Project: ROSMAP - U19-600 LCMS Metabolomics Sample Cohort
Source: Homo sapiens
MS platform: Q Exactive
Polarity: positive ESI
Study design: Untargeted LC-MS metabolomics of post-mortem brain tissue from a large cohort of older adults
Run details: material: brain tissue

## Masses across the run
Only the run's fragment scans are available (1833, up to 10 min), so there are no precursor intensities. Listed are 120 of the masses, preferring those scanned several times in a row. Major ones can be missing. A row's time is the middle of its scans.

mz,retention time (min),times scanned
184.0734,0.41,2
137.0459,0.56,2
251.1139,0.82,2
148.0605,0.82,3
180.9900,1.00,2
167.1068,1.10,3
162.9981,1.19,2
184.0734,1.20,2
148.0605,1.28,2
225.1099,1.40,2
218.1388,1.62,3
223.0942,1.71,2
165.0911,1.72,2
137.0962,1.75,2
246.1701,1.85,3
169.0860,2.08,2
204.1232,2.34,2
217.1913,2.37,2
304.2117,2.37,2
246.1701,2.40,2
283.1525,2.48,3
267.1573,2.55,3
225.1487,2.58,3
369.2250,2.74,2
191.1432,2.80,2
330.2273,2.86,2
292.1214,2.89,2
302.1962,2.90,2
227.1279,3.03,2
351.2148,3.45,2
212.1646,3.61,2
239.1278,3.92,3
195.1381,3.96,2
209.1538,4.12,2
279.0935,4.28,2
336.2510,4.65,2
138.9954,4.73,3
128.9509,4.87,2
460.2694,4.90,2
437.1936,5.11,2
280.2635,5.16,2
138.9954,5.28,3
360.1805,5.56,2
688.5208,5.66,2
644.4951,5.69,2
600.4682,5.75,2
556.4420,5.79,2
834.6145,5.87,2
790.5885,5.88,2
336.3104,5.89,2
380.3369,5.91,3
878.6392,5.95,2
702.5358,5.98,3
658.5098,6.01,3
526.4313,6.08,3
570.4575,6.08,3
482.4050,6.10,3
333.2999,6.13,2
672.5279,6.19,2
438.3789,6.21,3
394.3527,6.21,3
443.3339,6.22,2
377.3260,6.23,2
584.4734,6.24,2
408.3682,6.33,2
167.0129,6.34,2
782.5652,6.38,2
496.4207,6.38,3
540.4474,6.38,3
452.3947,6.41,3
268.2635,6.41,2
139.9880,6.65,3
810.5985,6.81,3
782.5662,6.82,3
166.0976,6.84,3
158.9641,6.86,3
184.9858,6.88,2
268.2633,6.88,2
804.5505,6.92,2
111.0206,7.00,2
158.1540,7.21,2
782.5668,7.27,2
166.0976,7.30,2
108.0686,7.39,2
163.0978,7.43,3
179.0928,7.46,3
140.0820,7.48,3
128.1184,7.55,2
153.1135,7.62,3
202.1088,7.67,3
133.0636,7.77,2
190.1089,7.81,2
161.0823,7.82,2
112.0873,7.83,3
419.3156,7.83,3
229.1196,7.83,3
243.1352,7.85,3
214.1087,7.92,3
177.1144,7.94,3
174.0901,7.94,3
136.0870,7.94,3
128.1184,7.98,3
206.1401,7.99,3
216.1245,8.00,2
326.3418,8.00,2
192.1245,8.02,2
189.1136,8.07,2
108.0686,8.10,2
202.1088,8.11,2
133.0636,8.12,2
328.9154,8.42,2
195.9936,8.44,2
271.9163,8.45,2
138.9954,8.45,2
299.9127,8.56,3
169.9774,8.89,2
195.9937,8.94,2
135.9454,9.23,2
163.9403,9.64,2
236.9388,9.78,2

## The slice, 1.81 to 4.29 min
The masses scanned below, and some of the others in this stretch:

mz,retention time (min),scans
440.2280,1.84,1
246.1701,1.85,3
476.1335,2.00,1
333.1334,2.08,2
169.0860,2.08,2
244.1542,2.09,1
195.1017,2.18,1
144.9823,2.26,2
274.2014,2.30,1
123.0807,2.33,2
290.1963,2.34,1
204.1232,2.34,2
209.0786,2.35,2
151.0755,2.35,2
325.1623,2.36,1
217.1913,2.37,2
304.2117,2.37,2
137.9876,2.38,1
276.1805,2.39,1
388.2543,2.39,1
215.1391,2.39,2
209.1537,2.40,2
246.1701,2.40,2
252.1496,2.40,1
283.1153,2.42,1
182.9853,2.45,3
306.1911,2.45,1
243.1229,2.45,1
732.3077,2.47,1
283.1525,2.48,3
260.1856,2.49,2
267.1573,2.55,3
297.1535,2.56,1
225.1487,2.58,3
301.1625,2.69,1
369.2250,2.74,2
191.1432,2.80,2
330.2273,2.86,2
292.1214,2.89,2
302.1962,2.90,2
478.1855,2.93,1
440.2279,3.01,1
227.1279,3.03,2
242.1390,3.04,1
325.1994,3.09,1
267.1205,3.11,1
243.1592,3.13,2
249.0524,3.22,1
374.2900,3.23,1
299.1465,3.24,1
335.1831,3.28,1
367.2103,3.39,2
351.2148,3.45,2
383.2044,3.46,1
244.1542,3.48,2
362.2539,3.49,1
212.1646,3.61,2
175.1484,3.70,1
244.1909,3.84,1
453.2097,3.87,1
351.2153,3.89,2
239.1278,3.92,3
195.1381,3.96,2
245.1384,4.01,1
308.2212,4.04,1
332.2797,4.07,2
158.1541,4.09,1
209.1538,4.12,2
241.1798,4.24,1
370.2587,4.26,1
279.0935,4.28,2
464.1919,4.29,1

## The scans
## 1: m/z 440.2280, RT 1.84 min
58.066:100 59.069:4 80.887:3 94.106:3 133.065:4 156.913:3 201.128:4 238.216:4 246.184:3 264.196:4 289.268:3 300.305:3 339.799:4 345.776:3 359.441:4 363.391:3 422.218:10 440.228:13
[M+H]+ of C22H33NO8; a weak lead is CN(C)CC(c1ccc(OC2OC(C(=O)O)C(O)C(O)C2O)cc1)C1(O)CCCCC1 or something close to it. (p = 0.65). Likely class: Organooxygen compounds.
Peaks:
  m/z 58.066 C3H8N+
  m/z 133.065 C9H9O+
  m/z 422.218 C22H32NO7+ loss of H2O
  m/z 440.228 C22H34NO8+ (precursor)

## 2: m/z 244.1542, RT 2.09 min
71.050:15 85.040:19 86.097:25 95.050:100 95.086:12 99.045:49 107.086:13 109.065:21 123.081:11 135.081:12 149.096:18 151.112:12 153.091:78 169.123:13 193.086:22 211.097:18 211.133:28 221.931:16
Best ion formula, uncertain: C12H22NO4+. (p = 0.86).
Peaks:
  m/z 71.050 C4H7O+ loss of C8H15NO3
  m/z 95.050 C6H7O+ loss of C6H15NO3
  m/z 95.086 C7H11+ loss of C5H11NO4
  m/z 99.045 C5H7O2+ loss of C7H15NO2
  m/z 107.086 C8H11+ loss of C4H11NO4
  m/z 109.065 C7H9O+ loss of C5H13NO3
  m/z 123.081 C8H11O+ loss of C4H11NO3
  m/z 135.081 C9H11O+
  m/z 149.096 C10H13O+
  m/z 151.112 C10H15O+ loss of C2H7NO3
  m/z 153.091 C9H13O2+ loss of C3H9NO2
  m/z 169.123 C10H17O2+ loss of C2H5NO2

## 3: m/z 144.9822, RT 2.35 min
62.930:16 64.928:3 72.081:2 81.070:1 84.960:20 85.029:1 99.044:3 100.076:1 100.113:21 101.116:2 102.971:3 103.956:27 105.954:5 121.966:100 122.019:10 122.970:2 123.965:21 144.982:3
Likely inorganic or metal-containing ion. (p = 0.80)

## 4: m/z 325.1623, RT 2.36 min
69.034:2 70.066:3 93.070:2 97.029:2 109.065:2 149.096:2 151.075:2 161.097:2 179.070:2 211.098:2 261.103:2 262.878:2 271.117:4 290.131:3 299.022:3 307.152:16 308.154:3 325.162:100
Precursor loses H2O to 307.152. Low-mass fragments fit 109.065 C7H9O+, 97.029 C5H5O2+, 93.070 C7H9+, 70.066 C4H8N+. Often a marker: 70.066 (proline immonium); isomers are possible.

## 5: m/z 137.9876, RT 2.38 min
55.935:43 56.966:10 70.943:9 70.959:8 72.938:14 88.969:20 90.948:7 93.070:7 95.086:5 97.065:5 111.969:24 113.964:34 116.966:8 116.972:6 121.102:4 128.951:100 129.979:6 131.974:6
Likely inorganic or metal-containing ion. (p = 0.80)

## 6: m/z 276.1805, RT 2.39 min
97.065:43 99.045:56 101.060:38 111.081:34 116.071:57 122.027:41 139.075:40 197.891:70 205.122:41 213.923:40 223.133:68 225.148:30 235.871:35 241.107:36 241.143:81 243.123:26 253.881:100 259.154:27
The ion is C13H26NO5+. (p = 0.98).
Peaks:
  m/z 97.065 C6H9O+ loss of C7H17NO4
  m/z 99.045 C5H7O2+ loss of C8H19NO3
  m/z 101.060 C5H9O2+ loss of C8H17NO3
  m/z 111.081 C7H11O+ loss of C6H15NO4
  m/z 139.075 C8H11O2+
  m/z 205.122 C13H17O2+
  m/z 223.133 C13H19O3+ loss of 2 H2O + NH3
  m/z 241.143 C13H21O4+ loss of H2O + NH3
  m/z 259.154 C13H23O5+ loss of NH3

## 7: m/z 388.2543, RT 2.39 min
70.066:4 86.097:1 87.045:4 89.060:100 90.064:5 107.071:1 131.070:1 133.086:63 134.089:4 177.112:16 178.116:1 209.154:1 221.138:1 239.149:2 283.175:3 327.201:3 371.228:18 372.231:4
Likely Octaethylene glycol, OCCOCCOCCOCCOCCOCCOCCOCCO (C16H34O9, [M+NH4]+). (p = 0.89). Likely class: Organooxygen compounds.
Peaks:
  m/z 87.045 C4H7O2+
  m/z 89.060 C4H9O2+ (piece *CCOCCO)
  m/z 133.086 C6H13O3+ (piece *CCOCCOCCO)
  m/z 177.112 C8H17O4+ (piece *CCOCCOCCOCCO)
  m/z 371.228 C16H35O9+ loss of NH3
Chance of each structure for C16H34O9 [M+NH4]+:
  0.89 Octaethylene glycol, OCCOCCOCCOCCOCCOCCOCCOCCO
  0.11 not listed

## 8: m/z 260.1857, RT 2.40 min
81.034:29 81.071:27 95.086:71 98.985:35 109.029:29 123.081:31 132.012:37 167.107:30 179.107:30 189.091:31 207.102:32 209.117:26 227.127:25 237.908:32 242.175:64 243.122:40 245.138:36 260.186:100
The ion is C13H26NO4+. This scan alone may not settle the call. (p = 0.97).
Peaks:
  m/z 81.034 C5H5O+
  m/z 81.071 C6H9+ loss of C7H17NO4
  m/z 95.086 C7H11+ loss of C6H15NO4
  m/z 109.029 C6H5O2+
  m/z 123.081 C8H11O+
  m/z 167.107 C10H15O2+
  m/z 179.107 C11H15O2+
  m/z 242.175 C13H24NO3+ loss of H2O
  m/z 260.186 C13H26NO4+ (precursor)

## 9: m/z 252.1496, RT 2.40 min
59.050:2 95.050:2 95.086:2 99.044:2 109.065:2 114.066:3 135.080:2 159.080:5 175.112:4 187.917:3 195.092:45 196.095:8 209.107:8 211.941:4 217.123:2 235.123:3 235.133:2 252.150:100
[M+H]+ of C16H17N3; a weak lead is N-demethylmirtazapine, c1ccc2c(c1)Cc1cccnc1N1CCNCC21 or something close to it. (p = 0.51).
Peaks:
  m/z 95.086 C7H11+ loss of C9H7N3
  m/z 159.080 C9H9N3+•
  m/z 195.092 C13H11N2+ loss of C3H7N
  m/z 209.107 C14H13N2+ loss of C2H5N
  m/z 252.150 C16H18N3+ (precursor)
Chance of each structure for C16H17N3 [M+H]+:
  0.19 N-demethylmirtazapine, c1ccc2c(c1)Cc1cccnc1N1CCNCC21
  0.07 CN1CCN2c3ncccc3-c3ccccc3C2C1
  0.05 Cc1cc2c3ccccc3nc-2c2n1C(C)NCC2
  0.69 not listed

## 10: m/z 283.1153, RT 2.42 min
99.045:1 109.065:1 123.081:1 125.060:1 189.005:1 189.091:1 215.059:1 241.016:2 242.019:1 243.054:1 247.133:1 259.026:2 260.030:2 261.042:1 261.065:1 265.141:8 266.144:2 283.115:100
The ion is C12H20NaO6+. Another ion of the same compound would help confirm this.

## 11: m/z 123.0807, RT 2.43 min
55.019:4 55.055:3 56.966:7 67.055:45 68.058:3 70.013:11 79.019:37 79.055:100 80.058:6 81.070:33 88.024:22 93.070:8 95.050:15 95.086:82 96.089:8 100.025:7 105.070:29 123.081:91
C8H11O+; most likely C8H10O as [M+H]+. No structure assigned. (p = 0.86).
Peaks:
  m/z 55.019 C3H3O+ loss of C5H8
  m/z 67.055 C5H7+ loss of C3H4O
  m/z 79.019 C5H3O+ loss of C3H8
  m/z 79.055 C6H7+ loss of C2H4O
  m/z 81.070 C6H9+ loss of C2H2O
  m/z 93.070 C7H9+ loss of CH2O
  m/z 95.050 C6H7O+ loss of C2H4
  m/z 95.086 C7H11+ loss of CO
  m/z 105.070 C8H9+ loss of H2O
  m/z 123.081 C8H11O+ (precursor)

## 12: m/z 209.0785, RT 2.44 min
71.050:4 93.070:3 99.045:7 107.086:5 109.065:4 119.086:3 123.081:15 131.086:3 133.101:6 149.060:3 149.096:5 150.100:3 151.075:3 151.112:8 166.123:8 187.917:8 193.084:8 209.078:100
C9H14NaO4+; most likely C9H14O4 as [M+Na]+. No structure assigned. This scan alone may not settle the call. (p = 0.70).
Peaks:
  m/z 71.050 C4H7O+ loss of C5H7NaO3
  m/z 93.070 C7H9+ loss of C2H5NaO4
  m/z 99.045 C5H7O2+ loss of C4H7NaO2
  m/z 107.086 C8H11+ loss of CH3NaO4
  m/z 109.065 C7H9O+ loss of C2H5NaO3
  m/z 123.081 C8H11O+ loss of CH3NaO3
  m/z 149.060 C9H9O2+
  m/z 151.075 C9H11O2+
  m/z 209.078 C9H14NaO4+ (precursor)

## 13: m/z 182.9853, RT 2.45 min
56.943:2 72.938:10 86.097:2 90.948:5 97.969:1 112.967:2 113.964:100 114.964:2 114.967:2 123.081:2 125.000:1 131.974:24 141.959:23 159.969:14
Likely inorganic or metal-containing ion. (p = 0.80)

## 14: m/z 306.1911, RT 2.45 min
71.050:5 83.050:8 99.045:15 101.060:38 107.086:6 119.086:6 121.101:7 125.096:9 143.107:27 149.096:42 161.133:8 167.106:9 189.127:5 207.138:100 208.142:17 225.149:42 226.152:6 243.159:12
C14H28NO6+; most likely C14H24O6 as [M+NH4]+. No structure assigned. (p = 0.87).
Peaks:
  m/z 71.050 C4H7O+
  m/z 83.050 C5H7O+
  m/z 99.045 C5H7O2+
  m/z 101.060 C5H9O2+
  m/z 107.086 C8H11+
  m/z 119.086 C9H11+
  m/z 121.101 C9H13+
  m/z 125.096 C8H13O+ loss of C6H15NO5
  m/z 143.107 C8H15O2+ loss of C6H13NO4
  m/z 149.096 C10H13O+
  m/z 161.133 C12H17+
  m/z 167.106 C10H15O2+
  m/z 189.127 C13H17O+
  m/z 207.138 C13H19O2+
  m/z 225.149 C13H21O3+
  m/z 243.159 C13H23O4+ loss of CH5NO2

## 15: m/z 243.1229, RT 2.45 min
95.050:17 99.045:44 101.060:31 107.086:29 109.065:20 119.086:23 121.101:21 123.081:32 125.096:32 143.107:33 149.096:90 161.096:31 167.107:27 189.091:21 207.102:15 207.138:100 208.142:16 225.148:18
C12H19O5+; most likely C12H18O5 as [M+H]+. No structure assigned. (p = 0.83).
Peaks:
  m/z 95.050 C6H7O+ loss of C6H12O4
  m/z 99.045 C5H7O2+ loss of C7H12O3
  m/z 101.060 C5H9O2+ loss of C7H10O3
  m/z 107.086 C8H11+ loss of C4H8O5
  m/z 109.065 C7H9O+ loss of C5H10O4
  m/z 119.086 C9H11+ loss of C3H8O5
  m/z 121.101 C9H13+ loss of C3H6O5
  m/z 123.081 C8H11O+ loss of C4H8O4
  m/z 125.096 C8H13O+ loss of C4H6O4
  m/z 143.107 C8H15O2+ loss of C4H4O3
  m/z 149.096 C10H13O+ loss of C2H6O4
  m/z 161.096 C11H13O+
  m/z 167.107 C10H15O2+ loss of C2H4O3
  m/z 189.091 C12H13O2+ loss of 3 H2O
  m/z 207.102 C12H15O3+ loss of 2 H2O

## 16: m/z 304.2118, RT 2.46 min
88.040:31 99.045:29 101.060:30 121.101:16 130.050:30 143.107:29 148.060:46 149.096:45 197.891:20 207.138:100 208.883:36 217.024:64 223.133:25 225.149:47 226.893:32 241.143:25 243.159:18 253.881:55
Best ion formula, uncertain: C15H30NO5+. This scan alone may not settle the call. (p = 0.80).
Peaks:
  m/z 99.045 C5H7O2+
  m/z 101.060 C5H9O2+
  m/z 121.101 C9H13+
  m/z 143.107 C8H15O2+ loss of C7H15NO3
  m/z 149.096 C10H13O+
  m/z 207.138 C13H19O2+
  m/z 223.133 C13H19O3+
  m/z 225.149 C13H21O3+
  m/z 241.143 C13H21O4+
  m/z 243.159 C13H23O4+ loss of C2H7NO

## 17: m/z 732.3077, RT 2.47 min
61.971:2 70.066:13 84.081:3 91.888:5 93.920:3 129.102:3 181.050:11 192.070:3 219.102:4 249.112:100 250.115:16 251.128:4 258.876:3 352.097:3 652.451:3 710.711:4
C33H50NO17+; most likely C33H46O17 as [M+NH4]+. No structure assigned. (p = 0.77).
Peaks:
  m/z 181.050 C9H9O4+
  m/z 249.112 C14H17O4+
  m/z 251.128 C14H19O4+

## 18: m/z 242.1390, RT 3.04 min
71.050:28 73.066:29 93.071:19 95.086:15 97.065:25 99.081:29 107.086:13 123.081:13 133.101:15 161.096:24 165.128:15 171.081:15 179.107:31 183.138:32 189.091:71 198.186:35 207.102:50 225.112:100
The ion is C12H20NO4+. (p = 1.00).
Peaks:
  m/z 71.050 C4H7O+ loss of C8H13NO3
  m/z 73.066 C4H9O+ loss of C8H11NO3
  m/z 93.071 C7H9+ loss of C5H11NO4
  m/z 95.086 C7H11+ loss of C5H9NO4
  m/z 97.065 C6H9O+ loss of C6H11NO3
  m/z 99.081 C6H11O+ loss of C6H9NO3
  m/z 107.086 C8H11+ loss of C4H9NO4
  m/z 123.081 C8H11O+ loss of C4H9NO3
  m/z 133.101 C10H13+ loss of C2H7NO4
  m/z 161.096 C11H13O+
  m/z 165.128 C11H17O+ loss of CH3NO3
  m/z 171.081 C12H11O+
  m/z 179.107 C11H15O2+ loss of CH5NO2
  m/z 183.138 C11H19O2+ loss of CHNO2
  m/z 189.091 C12H13O2+ loss of 2 H2O + NH3
  m/z 207.102 C12H15O3+ loss of H2O + NH3
  m/z 225.112 C12H17O4+ loss of NH3

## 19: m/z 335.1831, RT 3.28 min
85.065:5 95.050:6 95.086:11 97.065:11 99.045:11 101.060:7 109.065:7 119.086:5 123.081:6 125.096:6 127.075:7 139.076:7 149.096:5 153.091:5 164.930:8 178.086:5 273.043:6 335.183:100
The ion is C17H28NaO5+. Another ion of the same compound would help confirm this. (p = 0.94).
Peaks:
  m/z 85.065 C5H9O+
  m/z 95.050 C6H7O+
  m/z 95.086 C7H11+
  m/z 97.065 C6H9O+
  m/z 99.045 C5H7O2+
  m/z 101.060 C5H9O2+
  m/z 109.065 C7H9O+
  m/z 119.086 C9H11+
  m/z 123.081 C8H11O+
  m/z 125.096 C8H13O+
  m/z 127.075 C7H11O2+
  m/z 139.076 C8H11O2+ loss of C9H17NaO3
  m/z 149.096 C10H13O+ loss of C7H15NaO4
  m/z 153.091 C9H13O2+ loss of C8H15NaO3
  m/z 335.183 C17H28NaO5+ (precursor)

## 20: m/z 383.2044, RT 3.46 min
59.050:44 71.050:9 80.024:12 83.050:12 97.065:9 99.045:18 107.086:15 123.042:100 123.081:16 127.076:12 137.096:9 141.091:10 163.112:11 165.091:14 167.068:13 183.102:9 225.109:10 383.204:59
C18H32NaO7+; most likely C18H32O7 as [M+Na]+. No structure assigned. Another ion of the same compound would help confirm this. (p = 0.92).
Peaks:
  m/z 59.050 C3H7O+
  m/z 71.050 C4H7O+
  m/z 83.050 C5H7O+
  m/z 97.065 C6H9O+
  m/z 99.045 C5H7O2+
  m/z 107.086 C8H11+
  m/z 123.042 C5H8NaO2+
  m/z 123.081 C8H11O+
  m/z 127.076 C7H11O2+
  m/z 137.096 C9H13O+
  m/z 141.091 C8H13O2+
  m/z 163.112 C11H15O+
  m/z 165.091 C10H13O2+
  m/z 167.068 C7H12NaO3+
  m/z 183.102 C10H15O3+
  m/z 225.109 C10H18NaO4+ loss of C8H14O3
  m/z 383.204 C18H32NaO7+ (precursor)

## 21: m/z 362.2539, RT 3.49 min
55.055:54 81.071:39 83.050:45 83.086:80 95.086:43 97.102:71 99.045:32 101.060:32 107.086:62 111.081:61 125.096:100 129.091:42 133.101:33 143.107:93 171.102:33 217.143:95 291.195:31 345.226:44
The ion is C18H36NO6+. (p = 1.00).
Peaks:
  m/z 55.055 C4H7+
  m/z 81.071 C6H9+
  m/z 83.050 C5H7O+
  m/z 83.086 C6H11+
  m/z 95.086 C7H11+
  m/z 97.102 C7H13+
  m/z 99.045 C5H7O2+
  m/z 101.060 C5H9O2+
  m/z 107.086 C8H11+
  m/z 111.081 C7H11O+
  m/z 125.096 C8H13O+
  m/z 129.091 C7H13O2+
  m/z 133.101 C10H13+
  m/z 143.107 C8H15O2+
  m/z 171.102 C9H15O3+ loss of C9H21NO3
  m/z 217.143 C11H21O4+ loss of C7H15NO2
  m/z 291.195 C18H27O3+

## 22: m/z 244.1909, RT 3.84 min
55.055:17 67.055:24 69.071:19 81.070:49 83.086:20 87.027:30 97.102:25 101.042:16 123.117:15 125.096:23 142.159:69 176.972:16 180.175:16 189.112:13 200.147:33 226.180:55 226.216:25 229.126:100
C13H26NO3+; most likely C13H25NO3 as [M+H]+. No structure assigned. (p = 0.95).
Peaks:
  m/z 55.055 C4H7+ loss of C9H19NO3
  m/z 67.055 C5H7+ loss of C8H19NO3
  m/z 69.071 C5H9+ loss of C8H17NO3
  m/z 81.070 C6H9+ loss of C7H17NO3
  m/z 83.086 C6H11+ loss of C7H15NO3
  m/z 97.102 C7H13+ loss of C6H13NO3
  m/z 123.117 C9H15+ loss of C4H11NO3
  m/z 125.096 C8H13O+ loss of C5H13NO2
  m/z 142.159 C9H20N+ loss of C4H6O3
  m/z 180.175 C12H22N+ loss of CH2O2 + H2O
  m/z 226.180 C13H24NO2+ loss of H2O

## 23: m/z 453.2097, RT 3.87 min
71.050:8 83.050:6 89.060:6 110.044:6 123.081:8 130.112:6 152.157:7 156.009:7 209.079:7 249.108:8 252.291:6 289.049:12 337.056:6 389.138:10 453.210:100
The ion is C21H34NaO9+. Another ion of the same compound would help confirm this.

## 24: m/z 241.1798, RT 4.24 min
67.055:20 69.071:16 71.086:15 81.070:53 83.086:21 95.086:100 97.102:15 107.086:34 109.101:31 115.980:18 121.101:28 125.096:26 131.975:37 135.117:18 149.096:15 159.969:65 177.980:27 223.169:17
The ion is C14H25O3+. (p = 1.00).
Peaks:
  m/z 67.055 C5H7+ loss of C9H18O3
  m/z 69.071 C5H9+ loss of C9H16O3
  m/z 71.086 C5H11+ loss of C9H14O3
  m/z 81.070 C6H9+ loss of C8H16O3
  m/z 83.086 C6H11+ loss of C8H14O3
  m/z 95.086 C7H11+ loss of C7H14O3
  m/z 97.102 C7H13+ loss of C7H12O3
  m/z 107.086 C8H11+ loss of C6H14O3
  m/z 109.101 C8H13+ loss of C6H12O3
  m/z 121.101 C9H13+ loss of C5H12O3
  m/z 125.096 C8H13O+ loss of C6H12O2
  m/z 135.117 C10H15+ loss of C4H10O3
  m/z 223.169 C14H23O2+ loss of H2O

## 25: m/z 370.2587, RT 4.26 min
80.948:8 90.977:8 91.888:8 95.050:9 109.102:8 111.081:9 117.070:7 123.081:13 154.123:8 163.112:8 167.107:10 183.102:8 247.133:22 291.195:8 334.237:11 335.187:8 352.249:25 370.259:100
The ion is C20H36NO5+. (p = 0.97).
Peaks:
  m/z 95.050 C6H7O+
  m/z 109.102 C8H13+
  m/z 111.081 C7H11O+
  m/z 117.070 C9H9+
  m/z 123.081 C8H11O+
  m/z 154.123 C9H16NO+
  m/z 163.112 C11H15O+
  m/z 167.107 C10H15O2+
  m/z 183.102 C10H15O3+ loss of C10H21NO2
  m/z 291.195 C18H27O3+
  m/z 352.249 C20H34NO4+ loss of H2O
  m/z 370.259 C20H36NO5+ (precursor)

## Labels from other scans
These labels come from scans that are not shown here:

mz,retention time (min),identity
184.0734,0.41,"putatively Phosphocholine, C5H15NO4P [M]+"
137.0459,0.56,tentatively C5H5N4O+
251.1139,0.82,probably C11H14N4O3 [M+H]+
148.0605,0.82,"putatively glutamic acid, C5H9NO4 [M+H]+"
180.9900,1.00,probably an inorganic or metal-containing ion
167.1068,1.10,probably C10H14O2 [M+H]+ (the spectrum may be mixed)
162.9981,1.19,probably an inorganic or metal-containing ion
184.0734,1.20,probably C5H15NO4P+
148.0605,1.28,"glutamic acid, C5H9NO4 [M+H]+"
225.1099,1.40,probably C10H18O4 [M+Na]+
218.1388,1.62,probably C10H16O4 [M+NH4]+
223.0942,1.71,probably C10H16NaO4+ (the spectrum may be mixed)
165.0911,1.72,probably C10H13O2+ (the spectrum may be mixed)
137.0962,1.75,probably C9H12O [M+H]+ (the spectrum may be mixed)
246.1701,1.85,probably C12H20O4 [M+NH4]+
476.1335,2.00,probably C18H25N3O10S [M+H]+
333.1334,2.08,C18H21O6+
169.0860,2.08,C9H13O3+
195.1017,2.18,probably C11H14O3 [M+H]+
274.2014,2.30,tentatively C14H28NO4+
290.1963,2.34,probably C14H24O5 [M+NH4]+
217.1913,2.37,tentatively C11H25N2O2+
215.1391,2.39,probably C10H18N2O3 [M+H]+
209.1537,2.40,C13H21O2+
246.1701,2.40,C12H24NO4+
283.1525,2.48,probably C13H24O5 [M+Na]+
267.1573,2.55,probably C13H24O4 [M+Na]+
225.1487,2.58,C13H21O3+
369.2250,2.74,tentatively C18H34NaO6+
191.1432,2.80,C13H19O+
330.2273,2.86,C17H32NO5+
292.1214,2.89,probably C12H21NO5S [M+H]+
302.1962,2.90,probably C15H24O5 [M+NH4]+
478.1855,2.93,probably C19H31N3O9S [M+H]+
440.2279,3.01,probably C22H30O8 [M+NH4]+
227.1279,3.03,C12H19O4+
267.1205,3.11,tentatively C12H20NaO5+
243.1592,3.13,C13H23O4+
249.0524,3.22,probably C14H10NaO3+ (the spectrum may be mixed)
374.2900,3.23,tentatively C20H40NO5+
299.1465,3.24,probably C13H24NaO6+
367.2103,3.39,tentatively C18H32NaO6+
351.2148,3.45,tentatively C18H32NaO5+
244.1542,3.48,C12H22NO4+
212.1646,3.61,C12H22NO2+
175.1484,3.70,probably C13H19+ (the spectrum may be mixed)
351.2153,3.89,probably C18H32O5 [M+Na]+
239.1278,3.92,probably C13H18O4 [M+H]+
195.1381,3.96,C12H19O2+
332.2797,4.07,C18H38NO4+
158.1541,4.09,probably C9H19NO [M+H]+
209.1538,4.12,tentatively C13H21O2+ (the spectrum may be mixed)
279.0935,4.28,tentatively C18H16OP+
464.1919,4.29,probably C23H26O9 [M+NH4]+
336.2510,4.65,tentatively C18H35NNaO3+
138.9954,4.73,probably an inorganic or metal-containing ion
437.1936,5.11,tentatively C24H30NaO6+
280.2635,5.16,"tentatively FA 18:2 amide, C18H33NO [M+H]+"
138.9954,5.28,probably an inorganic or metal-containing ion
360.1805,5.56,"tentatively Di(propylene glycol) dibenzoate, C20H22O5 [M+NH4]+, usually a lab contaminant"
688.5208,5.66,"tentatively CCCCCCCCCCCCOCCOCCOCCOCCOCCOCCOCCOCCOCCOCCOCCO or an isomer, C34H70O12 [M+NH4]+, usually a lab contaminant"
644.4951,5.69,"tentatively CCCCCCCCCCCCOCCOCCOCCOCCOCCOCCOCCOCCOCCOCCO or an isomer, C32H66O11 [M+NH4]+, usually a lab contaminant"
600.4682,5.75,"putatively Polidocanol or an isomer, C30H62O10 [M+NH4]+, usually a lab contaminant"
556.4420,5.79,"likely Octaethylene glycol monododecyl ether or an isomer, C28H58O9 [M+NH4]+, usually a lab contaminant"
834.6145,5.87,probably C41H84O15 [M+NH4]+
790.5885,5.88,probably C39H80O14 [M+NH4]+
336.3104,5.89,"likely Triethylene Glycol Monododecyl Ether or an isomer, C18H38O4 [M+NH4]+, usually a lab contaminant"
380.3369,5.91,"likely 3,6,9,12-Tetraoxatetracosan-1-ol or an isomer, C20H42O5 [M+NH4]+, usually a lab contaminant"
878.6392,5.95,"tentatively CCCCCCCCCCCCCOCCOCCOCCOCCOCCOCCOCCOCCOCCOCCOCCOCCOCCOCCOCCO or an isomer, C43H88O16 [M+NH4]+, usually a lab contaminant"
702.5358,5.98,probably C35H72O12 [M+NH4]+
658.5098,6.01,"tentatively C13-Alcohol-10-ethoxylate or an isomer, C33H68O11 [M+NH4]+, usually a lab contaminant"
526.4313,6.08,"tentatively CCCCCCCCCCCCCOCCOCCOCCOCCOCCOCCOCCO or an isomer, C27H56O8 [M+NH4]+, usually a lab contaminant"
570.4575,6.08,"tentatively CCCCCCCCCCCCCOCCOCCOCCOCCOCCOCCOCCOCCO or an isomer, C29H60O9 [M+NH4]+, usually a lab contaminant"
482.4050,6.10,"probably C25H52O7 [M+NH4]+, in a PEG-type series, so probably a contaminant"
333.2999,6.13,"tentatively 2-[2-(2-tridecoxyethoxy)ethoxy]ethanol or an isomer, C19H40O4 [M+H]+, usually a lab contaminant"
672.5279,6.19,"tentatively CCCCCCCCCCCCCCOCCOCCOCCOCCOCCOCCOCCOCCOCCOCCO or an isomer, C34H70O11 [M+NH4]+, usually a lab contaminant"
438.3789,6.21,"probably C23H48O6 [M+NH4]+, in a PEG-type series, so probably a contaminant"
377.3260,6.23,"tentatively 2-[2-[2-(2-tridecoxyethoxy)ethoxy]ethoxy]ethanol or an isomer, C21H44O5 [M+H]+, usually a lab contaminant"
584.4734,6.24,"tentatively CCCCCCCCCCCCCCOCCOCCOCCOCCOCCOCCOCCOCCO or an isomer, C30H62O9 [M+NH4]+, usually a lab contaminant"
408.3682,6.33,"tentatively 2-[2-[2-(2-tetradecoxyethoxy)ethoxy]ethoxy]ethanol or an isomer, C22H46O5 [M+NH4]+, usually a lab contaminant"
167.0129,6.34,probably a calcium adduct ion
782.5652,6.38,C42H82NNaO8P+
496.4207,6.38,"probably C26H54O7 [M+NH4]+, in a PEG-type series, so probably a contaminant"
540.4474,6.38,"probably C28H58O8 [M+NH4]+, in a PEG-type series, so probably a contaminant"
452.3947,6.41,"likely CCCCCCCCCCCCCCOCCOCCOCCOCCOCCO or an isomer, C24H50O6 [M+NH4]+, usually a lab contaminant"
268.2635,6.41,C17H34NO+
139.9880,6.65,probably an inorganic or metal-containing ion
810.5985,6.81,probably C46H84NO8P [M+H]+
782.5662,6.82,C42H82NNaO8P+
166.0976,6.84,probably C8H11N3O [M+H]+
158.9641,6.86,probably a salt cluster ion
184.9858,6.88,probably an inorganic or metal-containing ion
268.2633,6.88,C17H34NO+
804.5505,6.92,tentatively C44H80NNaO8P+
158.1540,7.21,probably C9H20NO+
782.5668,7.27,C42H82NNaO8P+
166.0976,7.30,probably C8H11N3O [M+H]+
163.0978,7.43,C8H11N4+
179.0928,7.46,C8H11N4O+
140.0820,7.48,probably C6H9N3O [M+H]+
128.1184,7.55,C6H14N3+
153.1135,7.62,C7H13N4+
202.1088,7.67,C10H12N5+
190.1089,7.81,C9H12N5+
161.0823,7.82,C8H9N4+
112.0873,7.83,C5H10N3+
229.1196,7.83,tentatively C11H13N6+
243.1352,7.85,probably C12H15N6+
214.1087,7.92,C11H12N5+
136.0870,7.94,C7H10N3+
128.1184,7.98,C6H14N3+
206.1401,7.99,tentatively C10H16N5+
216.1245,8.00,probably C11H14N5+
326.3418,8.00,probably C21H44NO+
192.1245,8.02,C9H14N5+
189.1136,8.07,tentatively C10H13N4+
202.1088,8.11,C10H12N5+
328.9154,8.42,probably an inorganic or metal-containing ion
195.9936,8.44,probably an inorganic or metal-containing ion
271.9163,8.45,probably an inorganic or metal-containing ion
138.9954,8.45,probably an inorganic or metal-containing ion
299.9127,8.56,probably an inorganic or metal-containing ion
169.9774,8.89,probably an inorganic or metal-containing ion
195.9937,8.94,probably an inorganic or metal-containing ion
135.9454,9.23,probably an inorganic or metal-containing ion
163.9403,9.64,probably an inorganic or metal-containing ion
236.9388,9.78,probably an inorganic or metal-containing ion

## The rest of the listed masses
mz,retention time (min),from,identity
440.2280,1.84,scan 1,"tentatively CN(C)CC(c1ccc(OC2OC(C(=O)O)C(O)C(O)C2O)cc1)C1(O)CCCCC1 or an isomer, C22H33NO8 [M+H]+"
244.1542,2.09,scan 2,tentatively C12H22NO4+
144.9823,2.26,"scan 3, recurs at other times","probably an inorganic or metal-containing ion (perhaps background, or a peak's tail)"
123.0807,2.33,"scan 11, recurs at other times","probably C8H10O [M+H]+ (perhaps background, or a peak's tail)"
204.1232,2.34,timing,probably [M+NH4]+ of the molecule that gives 209.0786 (C9H14O4)
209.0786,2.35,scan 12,probably C9H14O4 [M+Na]+
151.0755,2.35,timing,probably [M+H-2H2O]+ of the molecule that gives 209.0786 (C9H14O4)
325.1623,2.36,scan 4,unlabelled
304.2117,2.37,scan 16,tentatively C15H30NO5+
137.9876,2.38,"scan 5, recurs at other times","probably an inorganic or metal-containing ion (perhaps background, or a peak's tail)"
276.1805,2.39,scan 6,C13H26NO5+
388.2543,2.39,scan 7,"likely Octaethylene glycol, C16H34O9 [M+NH4]+, usually a lab contaminant"
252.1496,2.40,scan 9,"tentatively N-demethylmirtazapine or an isomer, C16H17N3 [M+H]+"
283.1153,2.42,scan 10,probably C12H20NaO6+
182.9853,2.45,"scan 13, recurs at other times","probably an inorganic or metal-containing ion (perhaps background, or a peak's tail)"
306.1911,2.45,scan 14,probably C14H24O6 [M+NH4]+
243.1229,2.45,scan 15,probably C12H18O5 [M+H]+
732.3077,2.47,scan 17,probably C33H46O17 [M+NH4]+
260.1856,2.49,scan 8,probably C13H26NO4+
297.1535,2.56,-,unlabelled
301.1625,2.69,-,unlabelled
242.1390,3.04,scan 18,C12H20NO4+
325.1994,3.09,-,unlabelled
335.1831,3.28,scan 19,probably C17H28NaO5+
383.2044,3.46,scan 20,probably C18H32O7 [M+Na]+
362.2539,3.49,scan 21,C18H36NO6+
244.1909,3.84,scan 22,probably C13H25NO3 [M+H]+
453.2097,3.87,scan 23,probably C21H34NaO9+
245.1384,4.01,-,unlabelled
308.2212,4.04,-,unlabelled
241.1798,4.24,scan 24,C14H25O3+
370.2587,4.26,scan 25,C20H36NO5+
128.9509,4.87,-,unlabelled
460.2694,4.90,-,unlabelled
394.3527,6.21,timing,"probably [M+NH4]+ of the molecule that gives 377.3260 (C21H44O5), usually a lab contaminant"
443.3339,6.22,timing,"probably [M+Na]+ of the molecule that gives 438.3789 (C23H48O6), in a PEG-type series, so probably a contaminant"
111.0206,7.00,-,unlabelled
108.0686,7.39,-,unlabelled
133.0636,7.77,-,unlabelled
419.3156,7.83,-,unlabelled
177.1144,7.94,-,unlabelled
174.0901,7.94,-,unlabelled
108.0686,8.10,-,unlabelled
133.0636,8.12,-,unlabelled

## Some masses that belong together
- At 2.35 min, 3 masses probably come from one molecule, C9H14O4: 209.0786 [M+Na]+, 204.1232 [M+NH4]+ and 151.0755 [M+H-2H2O]+.
- At 6.21 min, 2 masses probably come from one molecule, C23H48O6, in a PEG-type series, so probably a contaminant: 438.3789 [M+NH4]+ and 443.3339 [M+Na]+.
- At 6.23 min, 2 masses probably come from one molecule, tentatively 2-[2-[2-(2-tridecoxyethoxy)ethoxy]ethoxy]ethanol or an isomer (C21H44O5), usually a lab contaminant: 377.3260 [M+H]+ and 394.3527 [M+NH4]+.